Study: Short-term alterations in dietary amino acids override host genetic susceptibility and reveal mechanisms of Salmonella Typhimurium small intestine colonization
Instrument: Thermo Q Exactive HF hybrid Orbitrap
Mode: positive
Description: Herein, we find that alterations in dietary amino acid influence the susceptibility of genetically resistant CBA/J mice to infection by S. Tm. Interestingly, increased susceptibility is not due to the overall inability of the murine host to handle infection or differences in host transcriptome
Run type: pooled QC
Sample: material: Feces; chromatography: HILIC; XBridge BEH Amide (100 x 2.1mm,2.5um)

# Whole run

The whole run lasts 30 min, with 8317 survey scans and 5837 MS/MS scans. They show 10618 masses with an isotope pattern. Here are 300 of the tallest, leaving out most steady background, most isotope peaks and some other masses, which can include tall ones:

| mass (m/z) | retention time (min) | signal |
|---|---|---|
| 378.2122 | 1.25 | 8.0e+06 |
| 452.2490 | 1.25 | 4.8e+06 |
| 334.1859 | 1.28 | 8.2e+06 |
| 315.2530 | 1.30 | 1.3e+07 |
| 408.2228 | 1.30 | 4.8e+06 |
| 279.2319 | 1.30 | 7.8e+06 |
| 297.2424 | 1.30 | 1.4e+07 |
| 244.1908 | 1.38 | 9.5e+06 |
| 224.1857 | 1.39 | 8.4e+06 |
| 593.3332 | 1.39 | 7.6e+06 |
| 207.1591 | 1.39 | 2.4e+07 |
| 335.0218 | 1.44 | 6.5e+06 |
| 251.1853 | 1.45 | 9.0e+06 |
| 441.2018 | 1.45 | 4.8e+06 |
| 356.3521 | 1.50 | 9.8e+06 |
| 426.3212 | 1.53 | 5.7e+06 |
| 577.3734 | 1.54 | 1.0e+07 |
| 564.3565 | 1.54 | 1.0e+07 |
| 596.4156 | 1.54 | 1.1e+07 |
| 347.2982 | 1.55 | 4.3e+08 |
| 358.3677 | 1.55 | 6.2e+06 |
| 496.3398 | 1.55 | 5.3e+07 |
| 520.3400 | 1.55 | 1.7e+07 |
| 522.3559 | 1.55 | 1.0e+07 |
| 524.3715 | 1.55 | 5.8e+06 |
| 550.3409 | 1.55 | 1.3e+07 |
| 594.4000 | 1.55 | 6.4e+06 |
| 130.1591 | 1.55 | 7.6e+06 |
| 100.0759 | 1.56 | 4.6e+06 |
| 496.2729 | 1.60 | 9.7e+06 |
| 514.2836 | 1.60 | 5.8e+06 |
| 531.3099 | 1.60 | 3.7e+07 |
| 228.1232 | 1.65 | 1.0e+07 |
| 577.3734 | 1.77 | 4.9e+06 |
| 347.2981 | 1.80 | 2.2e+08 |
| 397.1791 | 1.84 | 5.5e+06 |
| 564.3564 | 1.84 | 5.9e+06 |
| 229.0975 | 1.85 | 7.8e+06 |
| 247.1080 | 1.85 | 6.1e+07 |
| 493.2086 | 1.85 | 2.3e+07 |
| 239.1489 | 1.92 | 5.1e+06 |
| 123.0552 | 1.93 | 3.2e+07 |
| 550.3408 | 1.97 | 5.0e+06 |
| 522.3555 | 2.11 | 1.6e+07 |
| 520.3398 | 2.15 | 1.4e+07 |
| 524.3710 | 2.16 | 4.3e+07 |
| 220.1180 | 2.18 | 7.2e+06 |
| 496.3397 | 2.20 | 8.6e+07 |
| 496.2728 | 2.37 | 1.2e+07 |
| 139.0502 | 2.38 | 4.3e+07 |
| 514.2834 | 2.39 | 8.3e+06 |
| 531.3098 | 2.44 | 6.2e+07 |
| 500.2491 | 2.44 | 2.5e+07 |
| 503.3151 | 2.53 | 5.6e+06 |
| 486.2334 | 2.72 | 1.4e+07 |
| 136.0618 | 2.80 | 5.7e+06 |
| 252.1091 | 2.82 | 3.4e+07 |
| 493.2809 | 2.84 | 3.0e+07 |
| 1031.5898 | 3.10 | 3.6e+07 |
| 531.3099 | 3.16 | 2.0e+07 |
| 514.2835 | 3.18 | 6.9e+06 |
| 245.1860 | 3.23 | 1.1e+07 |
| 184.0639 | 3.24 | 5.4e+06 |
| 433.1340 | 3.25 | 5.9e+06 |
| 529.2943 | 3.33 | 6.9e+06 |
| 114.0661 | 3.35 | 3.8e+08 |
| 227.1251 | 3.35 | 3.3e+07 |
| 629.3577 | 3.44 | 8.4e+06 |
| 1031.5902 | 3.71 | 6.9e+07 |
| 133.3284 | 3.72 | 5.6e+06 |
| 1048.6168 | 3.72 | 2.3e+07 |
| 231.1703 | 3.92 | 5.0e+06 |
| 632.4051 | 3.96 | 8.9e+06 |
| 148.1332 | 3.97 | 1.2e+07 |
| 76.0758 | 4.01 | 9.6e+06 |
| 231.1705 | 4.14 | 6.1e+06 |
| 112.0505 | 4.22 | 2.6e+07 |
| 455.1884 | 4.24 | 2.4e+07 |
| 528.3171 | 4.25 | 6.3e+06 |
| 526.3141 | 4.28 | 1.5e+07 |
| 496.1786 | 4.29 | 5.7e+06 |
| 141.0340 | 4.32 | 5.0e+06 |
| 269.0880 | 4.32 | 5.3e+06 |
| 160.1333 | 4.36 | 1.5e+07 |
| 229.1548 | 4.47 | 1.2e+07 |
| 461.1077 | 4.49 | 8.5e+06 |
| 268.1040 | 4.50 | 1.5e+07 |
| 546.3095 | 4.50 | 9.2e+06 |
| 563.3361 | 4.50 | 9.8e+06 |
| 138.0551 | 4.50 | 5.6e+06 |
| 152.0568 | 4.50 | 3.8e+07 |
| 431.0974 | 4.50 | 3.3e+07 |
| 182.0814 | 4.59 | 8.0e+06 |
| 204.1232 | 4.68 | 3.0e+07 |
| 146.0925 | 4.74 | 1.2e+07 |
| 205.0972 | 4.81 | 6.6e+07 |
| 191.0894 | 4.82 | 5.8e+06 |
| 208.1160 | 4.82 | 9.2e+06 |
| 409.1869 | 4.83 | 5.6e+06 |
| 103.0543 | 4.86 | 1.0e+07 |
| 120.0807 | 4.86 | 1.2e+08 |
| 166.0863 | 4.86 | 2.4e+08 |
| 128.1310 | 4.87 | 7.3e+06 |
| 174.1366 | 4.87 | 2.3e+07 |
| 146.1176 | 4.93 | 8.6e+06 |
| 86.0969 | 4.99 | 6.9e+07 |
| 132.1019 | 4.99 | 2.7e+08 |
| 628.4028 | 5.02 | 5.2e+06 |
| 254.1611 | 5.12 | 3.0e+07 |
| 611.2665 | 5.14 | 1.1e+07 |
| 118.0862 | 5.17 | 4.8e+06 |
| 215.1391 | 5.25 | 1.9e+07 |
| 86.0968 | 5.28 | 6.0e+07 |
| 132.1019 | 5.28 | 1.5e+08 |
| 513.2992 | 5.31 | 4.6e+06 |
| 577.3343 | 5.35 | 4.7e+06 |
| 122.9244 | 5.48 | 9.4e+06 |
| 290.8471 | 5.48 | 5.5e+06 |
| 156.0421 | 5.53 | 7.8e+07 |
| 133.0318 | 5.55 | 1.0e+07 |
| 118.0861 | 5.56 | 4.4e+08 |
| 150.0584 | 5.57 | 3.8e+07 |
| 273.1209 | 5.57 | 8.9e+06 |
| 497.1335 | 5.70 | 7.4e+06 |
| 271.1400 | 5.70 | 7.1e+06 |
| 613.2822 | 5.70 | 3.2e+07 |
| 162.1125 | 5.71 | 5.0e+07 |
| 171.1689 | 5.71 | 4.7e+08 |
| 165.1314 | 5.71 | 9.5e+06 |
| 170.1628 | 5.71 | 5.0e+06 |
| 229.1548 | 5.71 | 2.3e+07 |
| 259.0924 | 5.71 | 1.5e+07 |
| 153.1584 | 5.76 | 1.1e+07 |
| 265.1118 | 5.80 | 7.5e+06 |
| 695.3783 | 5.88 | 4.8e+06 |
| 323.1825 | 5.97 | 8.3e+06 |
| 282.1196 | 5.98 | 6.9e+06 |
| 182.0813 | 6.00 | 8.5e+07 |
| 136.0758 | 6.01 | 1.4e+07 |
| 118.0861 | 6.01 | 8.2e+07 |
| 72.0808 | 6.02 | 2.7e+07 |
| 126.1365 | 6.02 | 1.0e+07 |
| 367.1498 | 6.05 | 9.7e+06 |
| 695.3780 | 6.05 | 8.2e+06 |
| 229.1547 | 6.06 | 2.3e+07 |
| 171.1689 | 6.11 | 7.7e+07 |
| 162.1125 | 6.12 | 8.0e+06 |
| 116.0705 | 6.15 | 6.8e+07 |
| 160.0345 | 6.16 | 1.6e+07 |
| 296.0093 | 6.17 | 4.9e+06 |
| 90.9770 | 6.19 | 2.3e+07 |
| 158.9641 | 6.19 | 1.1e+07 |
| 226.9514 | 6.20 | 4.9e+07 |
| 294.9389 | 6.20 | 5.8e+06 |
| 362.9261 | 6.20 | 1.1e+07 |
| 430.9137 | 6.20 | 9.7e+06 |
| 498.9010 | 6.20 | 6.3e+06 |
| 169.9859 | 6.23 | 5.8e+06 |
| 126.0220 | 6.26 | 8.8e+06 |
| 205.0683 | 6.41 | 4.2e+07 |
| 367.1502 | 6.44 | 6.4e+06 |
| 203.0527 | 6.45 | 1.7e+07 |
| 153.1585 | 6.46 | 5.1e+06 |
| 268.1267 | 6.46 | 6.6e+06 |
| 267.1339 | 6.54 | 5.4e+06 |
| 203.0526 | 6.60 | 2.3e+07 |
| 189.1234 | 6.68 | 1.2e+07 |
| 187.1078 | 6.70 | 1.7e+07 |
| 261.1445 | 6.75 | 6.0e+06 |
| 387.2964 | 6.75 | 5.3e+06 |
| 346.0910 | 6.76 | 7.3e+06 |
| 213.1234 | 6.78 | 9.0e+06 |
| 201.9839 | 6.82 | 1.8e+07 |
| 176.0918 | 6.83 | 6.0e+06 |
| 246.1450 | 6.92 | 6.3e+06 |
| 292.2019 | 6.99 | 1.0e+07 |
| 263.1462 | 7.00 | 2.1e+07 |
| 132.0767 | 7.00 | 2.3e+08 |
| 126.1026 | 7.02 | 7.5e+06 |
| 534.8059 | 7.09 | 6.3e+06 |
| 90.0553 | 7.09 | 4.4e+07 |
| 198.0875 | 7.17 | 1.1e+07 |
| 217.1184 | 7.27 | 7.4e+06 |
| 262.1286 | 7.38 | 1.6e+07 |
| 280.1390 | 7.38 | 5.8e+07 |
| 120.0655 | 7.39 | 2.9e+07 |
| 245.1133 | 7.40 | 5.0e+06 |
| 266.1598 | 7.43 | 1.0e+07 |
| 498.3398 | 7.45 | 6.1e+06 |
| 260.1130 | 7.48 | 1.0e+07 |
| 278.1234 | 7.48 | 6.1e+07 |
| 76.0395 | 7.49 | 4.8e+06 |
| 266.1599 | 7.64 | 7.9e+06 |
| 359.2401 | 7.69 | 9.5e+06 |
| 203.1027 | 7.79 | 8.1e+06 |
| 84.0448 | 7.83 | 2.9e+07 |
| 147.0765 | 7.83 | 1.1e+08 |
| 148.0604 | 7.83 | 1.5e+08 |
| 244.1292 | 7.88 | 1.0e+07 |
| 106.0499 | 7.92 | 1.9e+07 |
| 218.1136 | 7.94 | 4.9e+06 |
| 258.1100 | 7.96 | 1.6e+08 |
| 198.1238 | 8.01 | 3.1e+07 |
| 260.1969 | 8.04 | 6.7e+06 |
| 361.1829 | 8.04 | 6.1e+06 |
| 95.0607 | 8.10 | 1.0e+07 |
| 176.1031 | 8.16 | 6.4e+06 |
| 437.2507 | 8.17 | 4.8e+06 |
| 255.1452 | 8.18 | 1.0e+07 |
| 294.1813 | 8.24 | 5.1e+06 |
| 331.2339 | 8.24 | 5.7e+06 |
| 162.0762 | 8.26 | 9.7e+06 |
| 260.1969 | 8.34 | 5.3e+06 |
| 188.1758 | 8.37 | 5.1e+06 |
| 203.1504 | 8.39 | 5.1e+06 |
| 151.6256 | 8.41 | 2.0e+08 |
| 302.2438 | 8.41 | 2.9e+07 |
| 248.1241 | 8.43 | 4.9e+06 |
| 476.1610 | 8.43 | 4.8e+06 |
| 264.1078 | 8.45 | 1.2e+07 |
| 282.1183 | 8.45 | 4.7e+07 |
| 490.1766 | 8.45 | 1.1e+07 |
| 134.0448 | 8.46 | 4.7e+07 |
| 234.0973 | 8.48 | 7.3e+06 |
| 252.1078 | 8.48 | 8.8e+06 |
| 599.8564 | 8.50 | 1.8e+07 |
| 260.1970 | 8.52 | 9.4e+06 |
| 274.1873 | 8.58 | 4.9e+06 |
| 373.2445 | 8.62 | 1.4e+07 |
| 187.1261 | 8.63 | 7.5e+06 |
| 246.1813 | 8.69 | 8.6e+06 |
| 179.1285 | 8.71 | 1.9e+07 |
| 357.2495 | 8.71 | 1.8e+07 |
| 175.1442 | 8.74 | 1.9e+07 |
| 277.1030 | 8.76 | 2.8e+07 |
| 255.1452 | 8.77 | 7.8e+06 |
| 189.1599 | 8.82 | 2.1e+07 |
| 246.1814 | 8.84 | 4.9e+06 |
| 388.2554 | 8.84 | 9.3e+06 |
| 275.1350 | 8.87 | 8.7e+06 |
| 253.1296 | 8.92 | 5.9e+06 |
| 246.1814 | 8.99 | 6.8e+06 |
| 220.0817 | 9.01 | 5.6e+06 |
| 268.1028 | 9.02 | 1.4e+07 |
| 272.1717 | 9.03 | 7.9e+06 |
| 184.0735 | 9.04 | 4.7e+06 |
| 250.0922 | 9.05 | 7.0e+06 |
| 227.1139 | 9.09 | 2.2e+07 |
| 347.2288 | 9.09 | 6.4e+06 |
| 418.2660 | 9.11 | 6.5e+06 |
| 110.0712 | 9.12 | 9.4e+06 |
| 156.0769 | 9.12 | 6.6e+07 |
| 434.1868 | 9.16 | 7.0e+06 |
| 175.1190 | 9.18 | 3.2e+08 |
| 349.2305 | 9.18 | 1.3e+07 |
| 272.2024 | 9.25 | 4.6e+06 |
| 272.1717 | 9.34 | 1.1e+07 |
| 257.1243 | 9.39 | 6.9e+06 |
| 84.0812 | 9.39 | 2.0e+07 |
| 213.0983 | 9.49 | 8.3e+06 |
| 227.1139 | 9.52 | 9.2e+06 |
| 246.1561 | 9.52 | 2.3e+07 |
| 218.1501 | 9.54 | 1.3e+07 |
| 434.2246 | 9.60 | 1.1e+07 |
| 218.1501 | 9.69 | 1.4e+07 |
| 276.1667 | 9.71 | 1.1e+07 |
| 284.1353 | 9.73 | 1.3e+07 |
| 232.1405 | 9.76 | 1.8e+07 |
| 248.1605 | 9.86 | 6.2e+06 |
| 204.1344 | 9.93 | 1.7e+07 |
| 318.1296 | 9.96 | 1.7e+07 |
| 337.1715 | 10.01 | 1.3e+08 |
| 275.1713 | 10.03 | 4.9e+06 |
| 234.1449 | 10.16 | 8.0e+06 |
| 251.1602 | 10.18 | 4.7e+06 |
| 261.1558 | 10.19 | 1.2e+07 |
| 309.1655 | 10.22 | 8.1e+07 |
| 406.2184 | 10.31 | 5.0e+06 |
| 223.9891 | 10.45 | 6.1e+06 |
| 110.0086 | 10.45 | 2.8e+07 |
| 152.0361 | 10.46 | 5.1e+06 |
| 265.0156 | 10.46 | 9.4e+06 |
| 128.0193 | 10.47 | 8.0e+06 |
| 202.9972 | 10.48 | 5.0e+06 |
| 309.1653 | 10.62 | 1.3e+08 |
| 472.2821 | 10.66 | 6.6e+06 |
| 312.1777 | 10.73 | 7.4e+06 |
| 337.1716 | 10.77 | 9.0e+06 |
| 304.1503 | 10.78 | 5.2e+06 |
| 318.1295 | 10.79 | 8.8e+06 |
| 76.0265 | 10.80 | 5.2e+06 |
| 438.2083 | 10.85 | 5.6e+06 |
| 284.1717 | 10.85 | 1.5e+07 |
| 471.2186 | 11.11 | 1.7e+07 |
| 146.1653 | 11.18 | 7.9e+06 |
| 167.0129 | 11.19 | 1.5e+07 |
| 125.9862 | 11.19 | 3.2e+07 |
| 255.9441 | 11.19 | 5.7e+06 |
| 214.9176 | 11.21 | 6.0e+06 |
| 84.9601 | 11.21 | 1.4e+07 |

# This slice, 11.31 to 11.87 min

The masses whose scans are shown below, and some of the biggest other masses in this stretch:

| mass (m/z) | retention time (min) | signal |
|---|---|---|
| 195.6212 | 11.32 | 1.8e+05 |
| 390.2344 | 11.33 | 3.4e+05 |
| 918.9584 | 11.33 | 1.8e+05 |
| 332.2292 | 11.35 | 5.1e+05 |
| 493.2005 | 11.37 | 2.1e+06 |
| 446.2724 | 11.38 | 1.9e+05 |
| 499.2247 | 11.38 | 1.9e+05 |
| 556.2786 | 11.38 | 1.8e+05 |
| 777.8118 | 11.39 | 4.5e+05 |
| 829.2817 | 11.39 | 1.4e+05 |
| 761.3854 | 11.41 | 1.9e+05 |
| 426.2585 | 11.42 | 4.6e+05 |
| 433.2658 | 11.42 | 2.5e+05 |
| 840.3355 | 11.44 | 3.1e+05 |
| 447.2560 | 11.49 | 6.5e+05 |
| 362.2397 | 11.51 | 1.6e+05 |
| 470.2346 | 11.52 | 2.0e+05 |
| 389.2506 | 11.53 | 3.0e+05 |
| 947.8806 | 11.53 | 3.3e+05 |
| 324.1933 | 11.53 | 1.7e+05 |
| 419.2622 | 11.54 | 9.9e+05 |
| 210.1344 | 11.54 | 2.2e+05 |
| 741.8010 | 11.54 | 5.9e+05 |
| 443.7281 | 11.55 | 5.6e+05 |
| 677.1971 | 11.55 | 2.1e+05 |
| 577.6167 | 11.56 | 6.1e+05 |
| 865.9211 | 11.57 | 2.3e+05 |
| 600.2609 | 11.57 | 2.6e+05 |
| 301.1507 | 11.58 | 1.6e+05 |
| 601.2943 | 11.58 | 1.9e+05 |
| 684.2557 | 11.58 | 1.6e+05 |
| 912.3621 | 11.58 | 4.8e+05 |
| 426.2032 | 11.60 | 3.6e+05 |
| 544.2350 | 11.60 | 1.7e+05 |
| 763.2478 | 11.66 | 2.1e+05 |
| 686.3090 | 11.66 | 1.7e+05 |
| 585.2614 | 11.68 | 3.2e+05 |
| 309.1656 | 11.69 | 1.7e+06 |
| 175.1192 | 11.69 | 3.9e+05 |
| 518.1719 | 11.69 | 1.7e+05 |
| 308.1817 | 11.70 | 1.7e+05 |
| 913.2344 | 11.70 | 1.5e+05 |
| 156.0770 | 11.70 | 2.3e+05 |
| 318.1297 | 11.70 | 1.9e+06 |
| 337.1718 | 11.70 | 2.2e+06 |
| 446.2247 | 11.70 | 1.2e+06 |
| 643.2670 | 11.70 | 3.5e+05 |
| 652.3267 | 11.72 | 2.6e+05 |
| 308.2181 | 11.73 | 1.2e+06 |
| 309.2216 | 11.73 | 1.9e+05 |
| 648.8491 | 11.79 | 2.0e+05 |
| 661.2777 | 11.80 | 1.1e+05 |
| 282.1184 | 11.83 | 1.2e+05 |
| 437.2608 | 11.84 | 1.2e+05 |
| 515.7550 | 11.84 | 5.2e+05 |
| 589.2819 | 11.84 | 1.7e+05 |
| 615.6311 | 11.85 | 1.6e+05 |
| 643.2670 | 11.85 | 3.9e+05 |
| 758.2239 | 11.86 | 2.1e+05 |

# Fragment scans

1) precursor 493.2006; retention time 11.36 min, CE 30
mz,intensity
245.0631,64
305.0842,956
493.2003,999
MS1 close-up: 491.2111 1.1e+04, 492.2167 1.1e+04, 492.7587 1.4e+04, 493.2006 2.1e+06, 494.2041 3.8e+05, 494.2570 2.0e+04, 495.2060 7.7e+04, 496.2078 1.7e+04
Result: C18H34N2NaO12+; most likely C18H34N2O12 as [M+Na]+. No structure assigned.
Peak formulas, by exact mass:
- 245.0631 C8H14NaO7+
- 305.0842 C10H18NaO9+
- 493.2003 precursor

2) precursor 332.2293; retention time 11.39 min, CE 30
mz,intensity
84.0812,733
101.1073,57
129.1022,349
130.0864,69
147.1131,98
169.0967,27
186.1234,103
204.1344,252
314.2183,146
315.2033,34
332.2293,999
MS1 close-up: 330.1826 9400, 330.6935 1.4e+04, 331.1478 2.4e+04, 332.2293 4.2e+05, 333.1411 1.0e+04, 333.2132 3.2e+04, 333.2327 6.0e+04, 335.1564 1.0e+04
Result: Tentatively H-Lys-Gly-Lys-OH, NCCCCC(N)C(=O)NCC(=O)NC(CCCCN)C(=O)O or a related isomer (C14H29N5O4, [M+H]+).
Peak formulas, by exact mass:
- 84.0812 C5H10N+
- 101.1073 C5H13N2+
- 129.1022 C6H13N2O+
- 130.0864 C6H12NO2+
- 147.1131 C6H15N2O2+
- 186.1234 C8H16N3O2+
- 204.1344 C8H18N3O3+
- 314.2183 C14H28N5O3+ (H2O lost)
- 315.2033 C14H27N4O4+ (NH3 lost)
- 332.2293 precursor

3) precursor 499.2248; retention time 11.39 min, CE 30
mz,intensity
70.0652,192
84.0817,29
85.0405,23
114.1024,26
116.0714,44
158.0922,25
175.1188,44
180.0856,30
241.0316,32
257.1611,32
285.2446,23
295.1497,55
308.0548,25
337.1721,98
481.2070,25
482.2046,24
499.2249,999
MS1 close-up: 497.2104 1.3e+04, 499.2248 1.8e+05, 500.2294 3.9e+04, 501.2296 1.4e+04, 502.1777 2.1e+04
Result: Best ion formula, uncertain: C18H35N4O12+.
Candidates for C18H34N4O12 [M+H]+, with the chance of each:
- NC(N)=NCCCC(N)C(=O)OCC1OC(CO)(OC2C(CO)OC(O)C(O)C2O)C(O)C1O: 0.10
- NC(N)=NCCCC(N)C(=O)OCC1OC(OC2(CO)OC(CO)C(O)C2O)C(O)C(O)C1O: 0.09
- NC(N)=NCCCC(NCC1(O)OCC(O)C(OC2OC(CO)C(O)C(O)C2O)C1O)C(=O)O: 0.07
- NC(N)=NCCCC(N)C(=O)OCC1(OC2OC(CO)C(O)C(O)C2O)OC(CO)C(O)C1O: 0.05
- NC(N)=NCCCC(N)C(=O)OC1C(O)C(CO)OC(OC2C(CO)OC(O)C(O)C2O)C1O: 0.05
- other: 0.64
Peak formulas, by exact mass:
- 70.0652 C4H8N+
- 84.0817 C5H10N+
- 85.0405 C3H5N2O+
- 114.1024 C5H12N3+
- 116.0714 C5H10NO2+
- 158.0922 C6H12N3O2+
- 175.1188 C6H15N4O2+
- 257.1611 C11H21N4O3+
- 295.1497 C11H23N2O7+
- 337.1721 C12H25N4O7+
- 499.2249 precursor

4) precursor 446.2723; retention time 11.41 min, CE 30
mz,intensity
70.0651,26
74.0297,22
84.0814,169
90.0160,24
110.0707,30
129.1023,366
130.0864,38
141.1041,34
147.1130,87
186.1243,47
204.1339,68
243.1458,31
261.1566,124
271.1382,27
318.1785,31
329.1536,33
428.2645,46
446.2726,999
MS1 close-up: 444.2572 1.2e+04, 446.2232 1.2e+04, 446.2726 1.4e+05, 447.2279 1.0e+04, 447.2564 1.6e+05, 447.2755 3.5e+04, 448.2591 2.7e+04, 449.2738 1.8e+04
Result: C18H36N7O6+; most likely C18H35N7O6 as [M+H]+. No structure assigned.
Candidates for C18H35N7O6 [M+H]+, with the chance of each:
- NCCCCC(N)C(=O)NCC(=O)NCC(=O)NCC(=O)NC(CCCCN)C(=O)O: 0.12
- NCCCCC(N)C(=O)NCC(=O)NC(CC(N)=O)C(=O)NC(CCCCN)C(=O)O: 0.06
- other: 0.82
Peak formulas, by exact mass:
- 70.0651 C4H8N+
- 84.0814 C5H10N+
- 110.0707 C5H8N3+
- 129.1023 C6H13N2O+
- 130.0864 C6H12NO2+
- 147.1130 C6H15N2O2+
- 186.1243 C8H16N3O2+
- 204.1339 C8H18N3O3+
- 243.1458 C10H19N4O3+
- 261.1566 C10H21N4O4+
- 446.2726 precursor

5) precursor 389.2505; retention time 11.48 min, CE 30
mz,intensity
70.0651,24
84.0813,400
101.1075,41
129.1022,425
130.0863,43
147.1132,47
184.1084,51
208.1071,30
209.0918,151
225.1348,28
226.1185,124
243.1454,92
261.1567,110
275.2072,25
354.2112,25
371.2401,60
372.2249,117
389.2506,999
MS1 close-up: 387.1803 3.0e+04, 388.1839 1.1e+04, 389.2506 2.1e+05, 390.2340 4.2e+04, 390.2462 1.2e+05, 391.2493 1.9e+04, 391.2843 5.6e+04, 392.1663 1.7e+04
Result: C16H33N6O5+; most likely C16H32N6O5 as [M+H]+. No structure assigned. Likely class: Polypeptides.
Candidates for C16H32N6O5 [M+H]+, with the chance of each:
- Lys-Asn-Lys, NCCCCC(N)C(=O)NC(CC(N)=O)C(=O)NC(CCCCN)C(=O)O: 0.08
- Asn-Lys-Lys, NCCCCC(NC(=O)C(CCCCN)NC(=O)C(N)CC(N)=O)C(=O)O: 0.06
- other: 0.86
Peak formulas, by exact mass:
- 70.0651 C4H8N+
- 84.0813 C5H10N+
- 101.1075 C5H13N2+
- 129.1022 C6H13N2O+
- 130.0863 C6H12NO2+
- 147.1132 C6H15N2O2+
- 184.1084 C8H14N3O2+
- 209.0918 C10H13N2O3+
- 225.1348 C10H17N4O2+
- 226.1185 C10H16N3O3+
- 243.1454 C10H19N4O3+
- 261.1567 C10H21N4O4+
- 275.2072 C12H27N4O3+
- 371.2401 C16H31N6O4+ (H2O lost)
- 372.2249 C16H30N5O5+ (NH3 lost)
- 389.2506 precursor

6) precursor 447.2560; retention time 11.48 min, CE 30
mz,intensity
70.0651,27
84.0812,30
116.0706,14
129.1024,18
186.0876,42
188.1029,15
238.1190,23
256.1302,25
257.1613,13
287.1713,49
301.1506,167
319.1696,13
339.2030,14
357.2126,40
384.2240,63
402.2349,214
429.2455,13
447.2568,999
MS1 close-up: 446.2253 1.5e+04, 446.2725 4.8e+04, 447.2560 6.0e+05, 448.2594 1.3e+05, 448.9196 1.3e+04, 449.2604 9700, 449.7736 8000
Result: Losses from the precursor: CH3NO to 402.2349. Formula candidates: C18H35N6O7+, score 0.74. The first would be C18H34N6O7 as [M+H]+. Assuming C18H35N6O7+: fragments: 429.2455 C18H33N6O6+, 402.2349 C17H32N5O6+, 384.2240 C17H30N5O5+, 357.2126 C16H29N4O5+, 339.2030 C16H27N4O4+, 301.1506 C12H21N4O5+, 287.1713 C12H23N4O4+, 257.1613 C11H21N4O3+, 256.1302 C11H18N3O4+, 238.1190 C11H16N3O3+, 188.1029 C7H14N3O3+, 186.0876 C7H12N3O3+, 129.1024 C6H13N2O+, 116.0706 C5H10NO2+, 84.0812 C5H10N+, 70.0651 C4H8N+.

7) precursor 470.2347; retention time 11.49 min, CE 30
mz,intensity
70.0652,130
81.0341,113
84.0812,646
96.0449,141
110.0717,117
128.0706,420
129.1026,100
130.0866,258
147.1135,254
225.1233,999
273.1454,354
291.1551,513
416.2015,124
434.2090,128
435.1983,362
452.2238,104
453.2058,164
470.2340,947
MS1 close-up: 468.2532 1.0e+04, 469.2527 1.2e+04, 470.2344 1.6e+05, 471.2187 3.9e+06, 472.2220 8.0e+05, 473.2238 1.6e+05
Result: Formula C18H35N3O11 ([M+H]+), rings plus double bonds: 3. No structure assigned.
Peak formulas, by exact mass:
- 70.0652 C4H8N+
- 81.0341 C5H5O+
- 84.0812 C5H10N+
- 96.0449 C5H6NO+
- 110.0717 C5H8N3+
- 128.0706 C6H10NO2+
- 129.1026 C6H13N2O+
- 130.0866 C6H12NO2+
- 147.1135 C6H15N2O2+
- 225.1233 C11H17N2O3+
- 273.1454 C12H21N2O5+
- 291.1551 C12H23N2O6+
- 435.1983 C18H31N2O10+ (H2O + NH3 lost)
- 452.2238 C18H34N3O10+ (H2O lost)
- 470.2340 precursor

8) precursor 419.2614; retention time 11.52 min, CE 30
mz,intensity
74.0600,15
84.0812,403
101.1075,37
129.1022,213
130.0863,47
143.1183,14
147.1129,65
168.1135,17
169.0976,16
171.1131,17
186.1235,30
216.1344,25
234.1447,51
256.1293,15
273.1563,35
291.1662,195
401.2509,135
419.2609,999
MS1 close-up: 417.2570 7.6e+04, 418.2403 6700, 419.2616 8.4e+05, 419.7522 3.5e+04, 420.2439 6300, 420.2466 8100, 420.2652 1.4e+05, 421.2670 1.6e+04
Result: C17H35N6O6+; most likely C17H34N6O6 as [M+H]+. No structure assigned.
Candidates for C17H34N6O6 [M+H]+, with the chance of each:
- NCCCCC(N)C(=O)NCC(=O)NC(CO)C(=O)NC(CCCCN)C(=O)O (in silico): 0.17
- other: 0.83
Peak formulas, by exact mass:
- 84.0812 C5H10N+
- 101.1075 C5H13N2+
- 129.1022 C6H13N2O+
- 130.0863 C6H12NO2+
- 147.1129 C6H15N2O2+
- 168.1135 C8H14N3O+
- 171.1131 C8H15N2O2+
- 186.1235 C8H16N3O2+
- 216.1344 C9H18N3O3+
- 234.1447 C9H20N3O4+
- 273.1563 C11H21N4O4+
- 291.1662 C11H23N4O5+
- 401.2509 C17H33N6O5+ (H2O lost)
- 419.2609 precursor

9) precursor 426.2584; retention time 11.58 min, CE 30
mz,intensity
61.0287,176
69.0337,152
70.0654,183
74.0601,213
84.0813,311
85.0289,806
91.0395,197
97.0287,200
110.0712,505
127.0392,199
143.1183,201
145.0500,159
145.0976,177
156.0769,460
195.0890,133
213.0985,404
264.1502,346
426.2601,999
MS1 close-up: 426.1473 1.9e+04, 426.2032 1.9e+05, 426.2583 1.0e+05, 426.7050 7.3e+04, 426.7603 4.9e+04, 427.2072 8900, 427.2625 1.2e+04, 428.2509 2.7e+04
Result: Small ions: 156.0769 C6H10N3O2+, 145.0976 C6H13N2O2+, 145.0500 C6H9O4+, 143.1183 C7H15N2O+, 127.0392 C6H7O3+, 110.0712 C5H8N3+, 97.0287 C5H5O2+, 85.0289 C4H5O2+, 84.0813 C5H10N+, 74.0601 C3H8NO+, 70.0654 C4H8N+, 69.0337 C4H5O+, 61.0287 C2H5O2+. The spectrum may be mixed.

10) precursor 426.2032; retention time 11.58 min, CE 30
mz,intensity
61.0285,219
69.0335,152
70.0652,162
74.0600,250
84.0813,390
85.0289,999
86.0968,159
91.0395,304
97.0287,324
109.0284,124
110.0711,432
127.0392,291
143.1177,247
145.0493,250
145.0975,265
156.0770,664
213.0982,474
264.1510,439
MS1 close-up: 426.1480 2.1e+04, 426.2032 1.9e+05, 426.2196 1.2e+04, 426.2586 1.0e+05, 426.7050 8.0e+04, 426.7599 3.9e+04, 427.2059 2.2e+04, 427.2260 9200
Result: Losses from the precursor: C6H10O5 to 264.1510. Small ions: 156.0770 C6H10N3O2+, 145.0975 C6H13N2O2+, 145.0493 C6H9O4+, 143.1177 C7H15N2O+, 127.0392 C6H7O3+, 110.0711 C5H8N3+, 109.0284 C6H5O2+, 97.0287 C5H5O2+, 91.0395 C3H7O3+, 86.0968 C5H12N+, 85.0289 C4H5O2+, 74.0600 C3H8NO+, 70.0652 C4H8N+, 69.0335 C4H5O+, 61.0285 C2H5O2+. The spectrum may be mixed.

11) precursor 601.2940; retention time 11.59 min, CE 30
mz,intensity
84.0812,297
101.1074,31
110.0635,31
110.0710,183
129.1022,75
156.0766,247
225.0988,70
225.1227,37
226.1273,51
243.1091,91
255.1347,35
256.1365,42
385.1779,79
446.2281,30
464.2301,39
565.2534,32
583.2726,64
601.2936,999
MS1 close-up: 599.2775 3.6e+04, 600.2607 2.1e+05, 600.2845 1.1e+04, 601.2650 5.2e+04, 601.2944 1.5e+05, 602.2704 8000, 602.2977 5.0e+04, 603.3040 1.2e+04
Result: C24H41N8O10+; most likely C24H40N8O10 as [M+H]+. No structure assigned. Likely class: Polypeptides.
Candidates for C24H40N8O10 [M+H]+, with the chance of each:
- CC(O)C(NC(=O)C(N)CCCCN)C(=O)NC(CCC(=O)O)C(=O)NC(CO)C(=O)NC(Cc1cnc[nH]1)C(=O)O (in silico): 0.17
- other: 0.83
Peak formulas, by exact mass:
- 84.0812 C5H10N+
- 101.1074 C5H13N2+
- 110.0710 C5H8N3+
- 129.1022 C6H13N2O+
- 156.0766 C6H10N3O2+
- 225.0988 C9H13N4O3+
- 225.1227 C11H17N2O3+
- 243.1091 C9H15N4O4+
- 601.2936 precursor

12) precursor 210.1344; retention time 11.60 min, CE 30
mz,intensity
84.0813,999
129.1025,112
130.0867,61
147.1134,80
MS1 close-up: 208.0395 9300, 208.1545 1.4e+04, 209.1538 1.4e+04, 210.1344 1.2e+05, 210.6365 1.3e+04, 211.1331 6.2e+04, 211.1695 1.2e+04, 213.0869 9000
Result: Small ions: 147.1134 C6H15N2O2+, 129.1025 C6H13N2O+. Formula candidates: C9H16N5O+, score 0.15.

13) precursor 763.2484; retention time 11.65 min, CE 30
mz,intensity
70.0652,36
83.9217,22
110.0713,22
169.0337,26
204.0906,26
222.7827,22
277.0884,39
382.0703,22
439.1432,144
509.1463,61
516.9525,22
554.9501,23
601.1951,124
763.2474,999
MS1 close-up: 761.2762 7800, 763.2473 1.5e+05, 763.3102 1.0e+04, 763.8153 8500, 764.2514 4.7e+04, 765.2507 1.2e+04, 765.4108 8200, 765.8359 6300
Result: Losses from the precursor: C6H10O5 to 601.1951, C12H20O10 to 439.1432. Small ions: 110.0713 C5H8N3+, 70.0652 C4H8N+.

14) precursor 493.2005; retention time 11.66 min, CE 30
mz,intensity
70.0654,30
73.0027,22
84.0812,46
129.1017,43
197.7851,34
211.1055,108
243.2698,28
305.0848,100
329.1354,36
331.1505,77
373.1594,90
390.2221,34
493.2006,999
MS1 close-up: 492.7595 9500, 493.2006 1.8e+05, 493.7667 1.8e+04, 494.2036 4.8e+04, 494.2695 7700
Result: C18H34N2NaO12+; most likely C18H34N2O12 as [M+Na]+. No structure assigned.
Peak formulas, by exact mass:
- 70.0654 C4H8N+
- 84.0812 C5H10N+
- 129.1017 C6H13N2O+
- 211.1055 C8H16N2NaO3+
- 305.0848 C10H18NaO9+
- 331.1505 C14H23N2O7+
- 373.1594 C14H26N2NaO8+
- 493.2006 precursor

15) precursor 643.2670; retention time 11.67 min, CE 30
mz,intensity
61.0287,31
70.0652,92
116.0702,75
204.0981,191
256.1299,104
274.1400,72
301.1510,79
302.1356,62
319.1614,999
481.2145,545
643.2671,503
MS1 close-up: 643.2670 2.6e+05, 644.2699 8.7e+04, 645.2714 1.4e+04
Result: C24H43N4O16+; most likely C24H42N4O16 as [M+H]+. No structure assigned.
Candidates for C24H42N4O16 [M+H]+, with the chance of each:
- NC(CCCN=C1NC(=O)C(CC(O)C(O)COC2OC(COC3OC(CO)C(O)C(O)C3O)C(O)C(O)C2O)N1)C(=O)O (in silico): 0.10
- other: 0.90
Peak formulas, by exact mass:
- 70.0652 C4H8N+
- 116.0702 C5H10NO2+
- 204.0981 C7H14N3O4+
- 256.1299 C11H18N3O4+
- 274.1400 C11H20N3O5+
- 301.1510 C12H21N4O5+
- 302.1356 C12H20N3O6+
- 319.1614 C12H23N4O6+
- 481.2145 C18H33N4O11+
- 643.2671 precursor

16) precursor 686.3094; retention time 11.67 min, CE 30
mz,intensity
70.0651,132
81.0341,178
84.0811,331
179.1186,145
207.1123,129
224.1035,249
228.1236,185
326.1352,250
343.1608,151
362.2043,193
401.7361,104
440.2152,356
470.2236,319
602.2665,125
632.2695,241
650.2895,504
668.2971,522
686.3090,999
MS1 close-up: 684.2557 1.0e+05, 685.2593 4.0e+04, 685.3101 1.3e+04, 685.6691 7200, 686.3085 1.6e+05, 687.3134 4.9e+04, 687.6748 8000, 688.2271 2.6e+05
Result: Losses from the precursor: 2 H2O to 650.2895, C12H20O10 to 362.2043. Small ions: 84.0811 C5H10N+, 70.0651 C4H8N+.

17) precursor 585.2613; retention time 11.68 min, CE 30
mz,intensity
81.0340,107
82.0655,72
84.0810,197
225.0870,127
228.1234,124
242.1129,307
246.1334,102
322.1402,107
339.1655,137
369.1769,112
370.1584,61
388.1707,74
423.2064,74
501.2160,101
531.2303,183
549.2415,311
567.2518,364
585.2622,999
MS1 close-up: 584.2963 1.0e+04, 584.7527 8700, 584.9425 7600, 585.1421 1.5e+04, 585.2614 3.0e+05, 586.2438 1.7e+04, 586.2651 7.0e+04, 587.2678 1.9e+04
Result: Best ion formula, uncertain: C22H41N4O14+.
Peak formulas, by exact mass:
- 81.0340 C5H5O+
- 82.0655 C5H8N+
- 84.0810 C5H10N+
- 225.0870 C10H13N2O4+
- 228.1234 C11H18NO4+
- 242.1129 C10H16N3O4+
- 246.1334 C11H20NO5+
- 339.1655 C14H27O9+
- 369.1769 C15H29O10+
- 388.1707 C16H26N3O8+
- 531.2303 C22H35N4O11+ (3 H2O lost)
- 549.2415 C22H37N4O12+ (2 H2O lost)
- 567.2518 C22H39N4O13+ (H2O lost)
- 585.2622 precursor

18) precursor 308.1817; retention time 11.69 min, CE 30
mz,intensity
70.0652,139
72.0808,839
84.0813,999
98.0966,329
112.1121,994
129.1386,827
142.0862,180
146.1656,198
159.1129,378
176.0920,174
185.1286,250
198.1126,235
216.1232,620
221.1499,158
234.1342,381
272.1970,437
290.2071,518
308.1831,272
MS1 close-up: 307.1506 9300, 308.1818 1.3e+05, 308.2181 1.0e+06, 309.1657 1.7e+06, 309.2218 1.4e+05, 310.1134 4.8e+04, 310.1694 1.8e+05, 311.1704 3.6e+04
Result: Formula candidates: C12H26N3O6+, score 0.95. The first would be C12H25N3O6 as [M+H]+. Assuming C12H26N3O6+: assigned ions: 234.1342 C10H20NO5+, 221.1499 C9H21N2O4+, 216.1232 C10H18NO4+, 198.1126 C10H16NO3+, 185.1286 C9H17N2O2+, 176.0920 C7H14NO4+, 159.1129 C7H15N2O2+, 146.1656 C7H20N3+, 142.0862 C7H12NO2+, 129.1386 C7H17N2+, 112.1121 C7H14N+, 98.0966 C6H12N+, 84.0813 C5H10N+, 72.0808 C4H10N+, 70.0652 C4H8N+. The spectrum may be mixed.

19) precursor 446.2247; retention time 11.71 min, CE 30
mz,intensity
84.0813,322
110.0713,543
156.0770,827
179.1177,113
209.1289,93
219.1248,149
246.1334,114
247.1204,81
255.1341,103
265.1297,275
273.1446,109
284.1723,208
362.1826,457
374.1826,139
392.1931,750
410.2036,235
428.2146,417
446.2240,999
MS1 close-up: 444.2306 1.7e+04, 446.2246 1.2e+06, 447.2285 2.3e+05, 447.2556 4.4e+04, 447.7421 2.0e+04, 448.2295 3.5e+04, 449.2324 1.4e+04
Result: C18H32N5O8+; most likely C18H31N5O8 as [M+H]+. No structure assigned. Likely class: Carboxylic acids and derivatives.
Candidates for C18H31N5O8 [M+H]+, with the chance of each:
- NCCCCC(NCC(=O)C(O)C(O)C(O)CO)C(=O)NC(Cc1cnc[nH]1)C(=O)O (in silico): 0.06
- NC(CCCCNCC(=O)C(O)C(O)C(O)CO)C(=O)NC(Cc1cnc[nH]1)C(=O)O (in silico): 0.06
- other: 0.88
Peak formulas, by exact mass:
- 84.0813 C5H10N+
- 110.0713 C5H8N3+
- 156.0770 C6H10N3O2+
- 179.1177 C10H15N2O+
- 209.1289 C11H17N2O2+
- 219.1248 C11H15N4O+
- 246.1334 C11H20NO5+
- 255.1341 C12H19N2O4+
- 265.1297 C12H17N4O3+
- 273.1446 C12H21N2O5+
- 284.1723 C12H22N5O3+
- 362.1826 C17H24N5O4+
- 374.1826 C18H24N5O4+
- 392.1931 C18H26N5O5+ (3 H2O lost)
- 410.2036 C18H28N5O6+ (2 H2O lost)
- 428.2146 C18H30N5O7+ (H2O lost)
- 446.2240 precursor

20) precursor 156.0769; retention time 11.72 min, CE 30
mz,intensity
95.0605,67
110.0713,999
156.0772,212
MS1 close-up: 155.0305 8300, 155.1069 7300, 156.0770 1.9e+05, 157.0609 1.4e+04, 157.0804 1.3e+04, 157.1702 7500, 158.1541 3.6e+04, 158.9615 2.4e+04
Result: C6H9N3O2, seen as [M+H]+; assigned to histidine, NC(Cc1c[nH]cn1)C(=O)O.
Candidates for C6H9N3O2 [M+H]+, with the chance of each:
- histidine, NC(Cc1c[nH]cn1)C(=O)O: 0.91
- other: 0.09
Peak formulas, by exact mass:
- 95.0605 C5H7N2+ (CH3NO2 lost)
- 110.0713 C5H8N3+ histidine immonium
- 156.0772 precursor

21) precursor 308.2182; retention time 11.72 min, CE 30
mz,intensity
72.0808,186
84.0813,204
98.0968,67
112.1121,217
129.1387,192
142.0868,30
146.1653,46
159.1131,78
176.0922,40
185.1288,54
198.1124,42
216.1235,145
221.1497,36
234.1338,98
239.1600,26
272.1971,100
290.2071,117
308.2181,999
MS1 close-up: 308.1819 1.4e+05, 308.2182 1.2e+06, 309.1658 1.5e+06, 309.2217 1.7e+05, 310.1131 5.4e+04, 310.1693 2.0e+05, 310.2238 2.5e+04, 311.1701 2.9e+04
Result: C13H30N3O5+; most likely C13H29N3O5 as [M+H]+. No structure assigned. Likely class: Organooxygen compounds.
Peak formulas, by exact mass:
- 72.0808 C4H10N+
- 84.0813 C5H10N+
- 98.0968 C6H12N+
- 112.1121 C7H14N+
- 129.1387 C7H17N2+
- 142.0868 C7H12NO2+
- 146.1653 C7H20N3+
- 159.1131 C7H15N2O2+
- 176.0922 C7H14NO4+
- 198.1124 C10H16NO3+
- 216.1235 C10H18NO4+
- 221.1497 C9H21N2O4+ (C4H9NO lost)
- 234.1338 C10H20NO5+ (C3H10N2 lost)
- 239.1600 C9H23N2O5+ (C4H7N lost)
- 272.1971 C13H26N3O3+ (2 H2O lost)
- 290.2071 C13H28N3O4+ (H2O lost)
- 308.2181 precursor

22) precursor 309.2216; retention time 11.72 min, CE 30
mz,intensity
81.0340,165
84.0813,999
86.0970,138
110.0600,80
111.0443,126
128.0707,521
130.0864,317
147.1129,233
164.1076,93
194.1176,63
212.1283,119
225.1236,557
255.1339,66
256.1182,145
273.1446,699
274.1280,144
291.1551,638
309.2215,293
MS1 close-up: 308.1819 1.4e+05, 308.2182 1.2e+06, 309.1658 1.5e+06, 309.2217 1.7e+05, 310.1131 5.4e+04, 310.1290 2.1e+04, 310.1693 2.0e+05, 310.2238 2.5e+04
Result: C13H30N3O5+; most likely C13H29N3O5 as [M+H]+. No structure assigned. Likely class: Organooxygen compounds. The selected precursor is its M+1 isotope peak. The spectrum may be mixed.

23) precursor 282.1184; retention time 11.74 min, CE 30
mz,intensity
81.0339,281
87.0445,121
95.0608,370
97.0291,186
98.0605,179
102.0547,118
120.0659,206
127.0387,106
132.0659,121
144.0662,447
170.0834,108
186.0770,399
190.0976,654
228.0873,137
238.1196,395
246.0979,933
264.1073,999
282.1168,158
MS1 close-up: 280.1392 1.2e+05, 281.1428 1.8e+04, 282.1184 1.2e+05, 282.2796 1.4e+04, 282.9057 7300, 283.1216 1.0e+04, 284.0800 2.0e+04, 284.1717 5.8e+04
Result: C10H20NO8+; most likely C10H19NO8 as [M+H]+. No structure assigned.
Candidates for C10H19NO8 [M+H]+, with the chance of each:
- CC(O)C(NCC1(O)OCC(O)C(O)C1O)C(=O)O: 0.13
- CC(O)C(NC(C=O)C(O)C(O)C(O)CO)C(=O)O (in silico): 0.09
- CC(O)C(N)C(=O)OC(C=O)C(O)C(O)C(O)CO: 0.07
- CC(OCC1OC(O)C(O)C(O)C1O)C(N)C(=O)O: 0.05
- other: 0.66
Peak formulas, by exact mass:
- 81.0339 C5H5O+
- 87.0445 C4H7O2+
- 97.0291 C5H5O2+
- 98.0605 C5H8NO+
- 102.0547 C4H8NO2+
- 120.0659 C4H10NO3+
- 127.0387 C6H7O3+
- 132.0659 C5H10NO3+
- 144.0662 C6H10NO3+
- 186.0770 C8H12NO4+
- 228.0873 C10H14NO5+ (3 H2O lost)
- 246.0979 C10H16NO6+ (2 H2O lost)
- 264.1073 C10H18NO7+ (H2O lost)
- 282.1168 precursor

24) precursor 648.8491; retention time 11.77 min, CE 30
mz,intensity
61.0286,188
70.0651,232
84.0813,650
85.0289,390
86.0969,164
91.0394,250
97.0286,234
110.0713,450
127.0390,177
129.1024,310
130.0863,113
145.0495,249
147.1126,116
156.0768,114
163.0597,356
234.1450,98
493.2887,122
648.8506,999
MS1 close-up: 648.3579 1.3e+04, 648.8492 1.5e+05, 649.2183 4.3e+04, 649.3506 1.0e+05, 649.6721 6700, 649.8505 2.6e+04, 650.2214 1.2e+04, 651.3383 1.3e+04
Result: Small ions: 156.0768 C6H10N3O2+, 147.1126 C6H15N2O2+, 145.0495 C6H9O4+, 130.0863 C6H12NO2+, 129.1024 C6H13N2O+, 127.0390 C6H7O3+, 110.0713 C5H8N3+, 97.0286 C5H5O2+, 91.0394 C3H7O3+, 86.0969 C5H12N+, 85.0289 C4H5O2+, 84.0813 C5H10N+, 70.0651 C4H8N+, 61.0286 C2H5O2+. The spectrum may be mixed.

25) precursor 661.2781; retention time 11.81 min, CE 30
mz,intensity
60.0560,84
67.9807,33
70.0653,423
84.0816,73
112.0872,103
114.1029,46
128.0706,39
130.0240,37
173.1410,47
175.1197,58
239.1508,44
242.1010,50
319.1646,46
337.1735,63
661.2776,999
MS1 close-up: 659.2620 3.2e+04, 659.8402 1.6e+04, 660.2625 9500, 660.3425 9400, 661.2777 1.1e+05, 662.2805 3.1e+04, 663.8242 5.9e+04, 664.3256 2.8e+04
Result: Best ion formula, uncertain: C24H45N4O17+. This ion alone may not settle the call.
Peak formulas, by exact mass:
- 70.0653 C4H8N+
- 84.0816 C5H10N+
- 112.0872 C5H10N3+
- 114.1029 C5H12N3+
- 128.0706 C6H10NO2+
- 130.0240 C3H4N3O3+
- 175.1197 C6H15N4O2+
- 239.1508 C11H19N4O2+
- 242.1010 C9H14N4O4+•
- 319.1646 C17H23N2O4+
- 661.2776 precursor

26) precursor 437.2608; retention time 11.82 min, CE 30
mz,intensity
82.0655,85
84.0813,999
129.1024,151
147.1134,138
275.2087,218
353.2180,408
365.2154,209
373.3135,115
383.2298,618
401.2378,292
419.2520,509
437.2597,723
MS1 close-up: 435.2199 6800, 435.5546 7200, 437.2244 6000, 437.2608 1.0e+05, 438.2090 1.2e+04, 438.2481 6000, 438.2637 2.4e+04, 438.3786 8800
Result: C18H37N4O8+; most likely C18H36N4O8 as [M+H]+. No structure assigned.
Candidates for C18H36N4O8 [M+H]+, with the chance of each:
- NC(CCCCNC(=O)C(N)CCCCNC1C(O)OC(CO)C(O)C1O)C(=O)O (in silico): 0.06
- NCCCCC(NC(=O)C(N)CCCCNC1C(O)OC(CO)C(O)C1O)C(=O)O (in silico): 0.04
- NCCCCC(NC(=O)C(CCCCN)NCC(=O)C(O)C(O)C(O)CO)C(=O)O (in silico): 0.03
- other: 0.87
Peak formulas, by exact mass:
- 82.0655 C5H8N+
- 84.0813 C5H10N+
- 129.1024 C6H13N2O+
- 147.1134 C6H15N2O2+
- 275.2087 C12H27N4O3+
- 383.2298 C18H31N4O5+ (3 H2O lost)
- 437.2597 precursor

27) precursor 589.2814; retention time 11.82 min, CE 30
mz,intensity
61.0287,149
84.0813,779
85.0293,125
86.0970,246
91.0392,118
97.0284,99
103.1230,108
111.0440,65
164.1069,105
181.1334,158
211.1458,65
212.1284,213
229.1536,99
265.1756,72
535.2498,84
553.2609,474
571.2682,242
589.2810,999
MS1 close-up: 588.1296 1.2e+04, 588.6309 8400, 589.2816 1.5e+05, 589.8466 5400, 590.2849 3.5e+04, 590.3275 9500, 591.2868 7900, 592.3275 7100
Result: Losses from the precursor: 2 H2O to 553.2609, 3 H2O to 535.2498. Small ions: 164.1069 C10H14NO+, 111.0440 C6H7O2+, 103.1230 C5H15N2+, 97.0284 C5H5O2+, 91.0392 C3H7O3+, 84.0813 C5H10N+, 61.0287 C2H5O2+.

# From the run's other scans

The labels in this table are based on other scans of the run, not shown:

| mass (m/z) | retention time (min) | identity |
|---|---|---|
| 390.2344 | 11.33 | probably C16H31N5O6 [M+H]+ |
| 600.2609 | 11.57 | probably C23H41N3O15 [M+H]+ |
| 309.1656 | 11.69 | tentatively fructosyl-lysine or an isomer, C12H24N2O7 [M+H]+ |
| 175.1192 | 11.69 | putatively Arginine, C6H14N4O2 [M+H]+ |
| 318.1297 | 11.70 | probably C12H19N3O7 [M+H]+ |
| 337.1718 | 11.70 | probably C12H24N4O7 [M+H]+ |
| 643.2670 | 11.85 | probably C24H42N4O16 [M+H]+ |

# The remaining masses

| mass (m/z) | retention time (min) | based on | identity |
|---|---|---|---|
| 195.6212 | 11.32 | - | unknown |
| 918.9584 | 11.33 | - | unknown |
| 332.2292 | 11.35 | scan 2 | tentatively H-Lys-Gly-Lys-OH or an isomer, C14H29N5O4 [M+H]+ |
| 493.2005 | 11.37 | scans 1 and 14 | probably C18H34N2O12 [M+Na]+ |
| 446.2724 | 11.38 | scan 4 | probably C18H35N7O6 [M+H]+ |
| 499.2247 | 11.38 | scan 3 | tentatively C18H35N4O12+ |
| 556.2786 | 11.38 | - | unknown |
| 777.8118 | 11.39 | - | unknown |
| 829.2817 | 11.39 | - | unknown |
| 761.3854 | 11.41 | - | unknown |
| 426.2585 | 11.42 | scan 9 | unknown |
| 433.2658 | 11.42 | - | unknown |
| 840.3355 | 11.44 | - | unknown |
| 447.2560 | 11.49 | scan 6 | unknown |
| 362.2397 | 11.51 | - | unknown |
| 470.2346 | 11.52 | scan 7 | probably C18H35N3O11 [M+H]+ |
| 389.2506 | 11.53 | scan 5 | probably C16H32N6O5 [M+H]+ |
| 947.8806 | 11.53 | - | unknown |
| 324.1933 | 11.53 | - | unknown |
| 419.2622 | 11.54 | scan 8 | probably C17H34N6O6 [M+H]+ |
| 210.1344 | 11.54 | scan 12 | unknown |
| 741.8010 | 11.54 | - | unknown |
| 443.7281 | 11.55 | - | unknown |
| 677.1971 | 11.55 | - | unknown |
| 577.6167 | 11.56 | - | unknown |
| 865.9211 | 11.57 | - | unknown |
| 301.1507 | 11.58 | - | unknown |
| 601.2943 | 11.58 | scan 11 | probably C24H40N8O10 [M+H]+ |
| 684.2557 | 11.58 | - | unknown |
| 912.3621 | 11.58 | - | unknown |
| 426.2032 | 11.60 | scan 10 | unknown |
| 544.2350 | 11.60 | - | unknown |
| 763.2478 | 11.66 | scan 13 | unknown |
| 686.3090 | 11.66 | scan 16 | unknown |
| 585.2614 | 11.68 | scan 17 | tentatively C22H41N4O14+ |
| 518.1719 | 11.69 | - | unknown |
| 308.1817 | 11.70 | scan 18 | unknown |
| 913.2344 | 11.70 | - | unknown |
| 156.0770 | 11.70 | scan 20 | histidine, C6H9N3O2 [M+H]+ |
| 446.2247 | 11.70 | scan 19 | probably C18H31N5O8 [M+H]+ |
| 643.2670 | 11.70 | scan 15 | probably C24H42N4O16 [M+H]+ |
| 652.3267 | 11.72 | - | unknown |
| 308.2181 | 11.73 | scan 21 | probably C13H29N3O5 [M+H]+ |
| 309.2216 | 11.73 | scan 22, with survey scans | probably an isotope peak of 308.2181 |
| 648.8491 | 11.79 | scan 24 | unknown |
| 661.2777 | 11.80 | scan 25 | tentatively C24H45N4O17+ |
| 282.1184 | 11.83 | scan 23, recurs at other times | probably C10H19NO8 [M+H]+ (perhaps background, or a peak's tail) |
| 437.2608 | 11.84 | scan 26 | probably C18H36N4O8 [M+H]+ |
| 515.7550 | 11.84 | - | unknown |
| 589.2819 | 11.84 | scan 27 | unknown |
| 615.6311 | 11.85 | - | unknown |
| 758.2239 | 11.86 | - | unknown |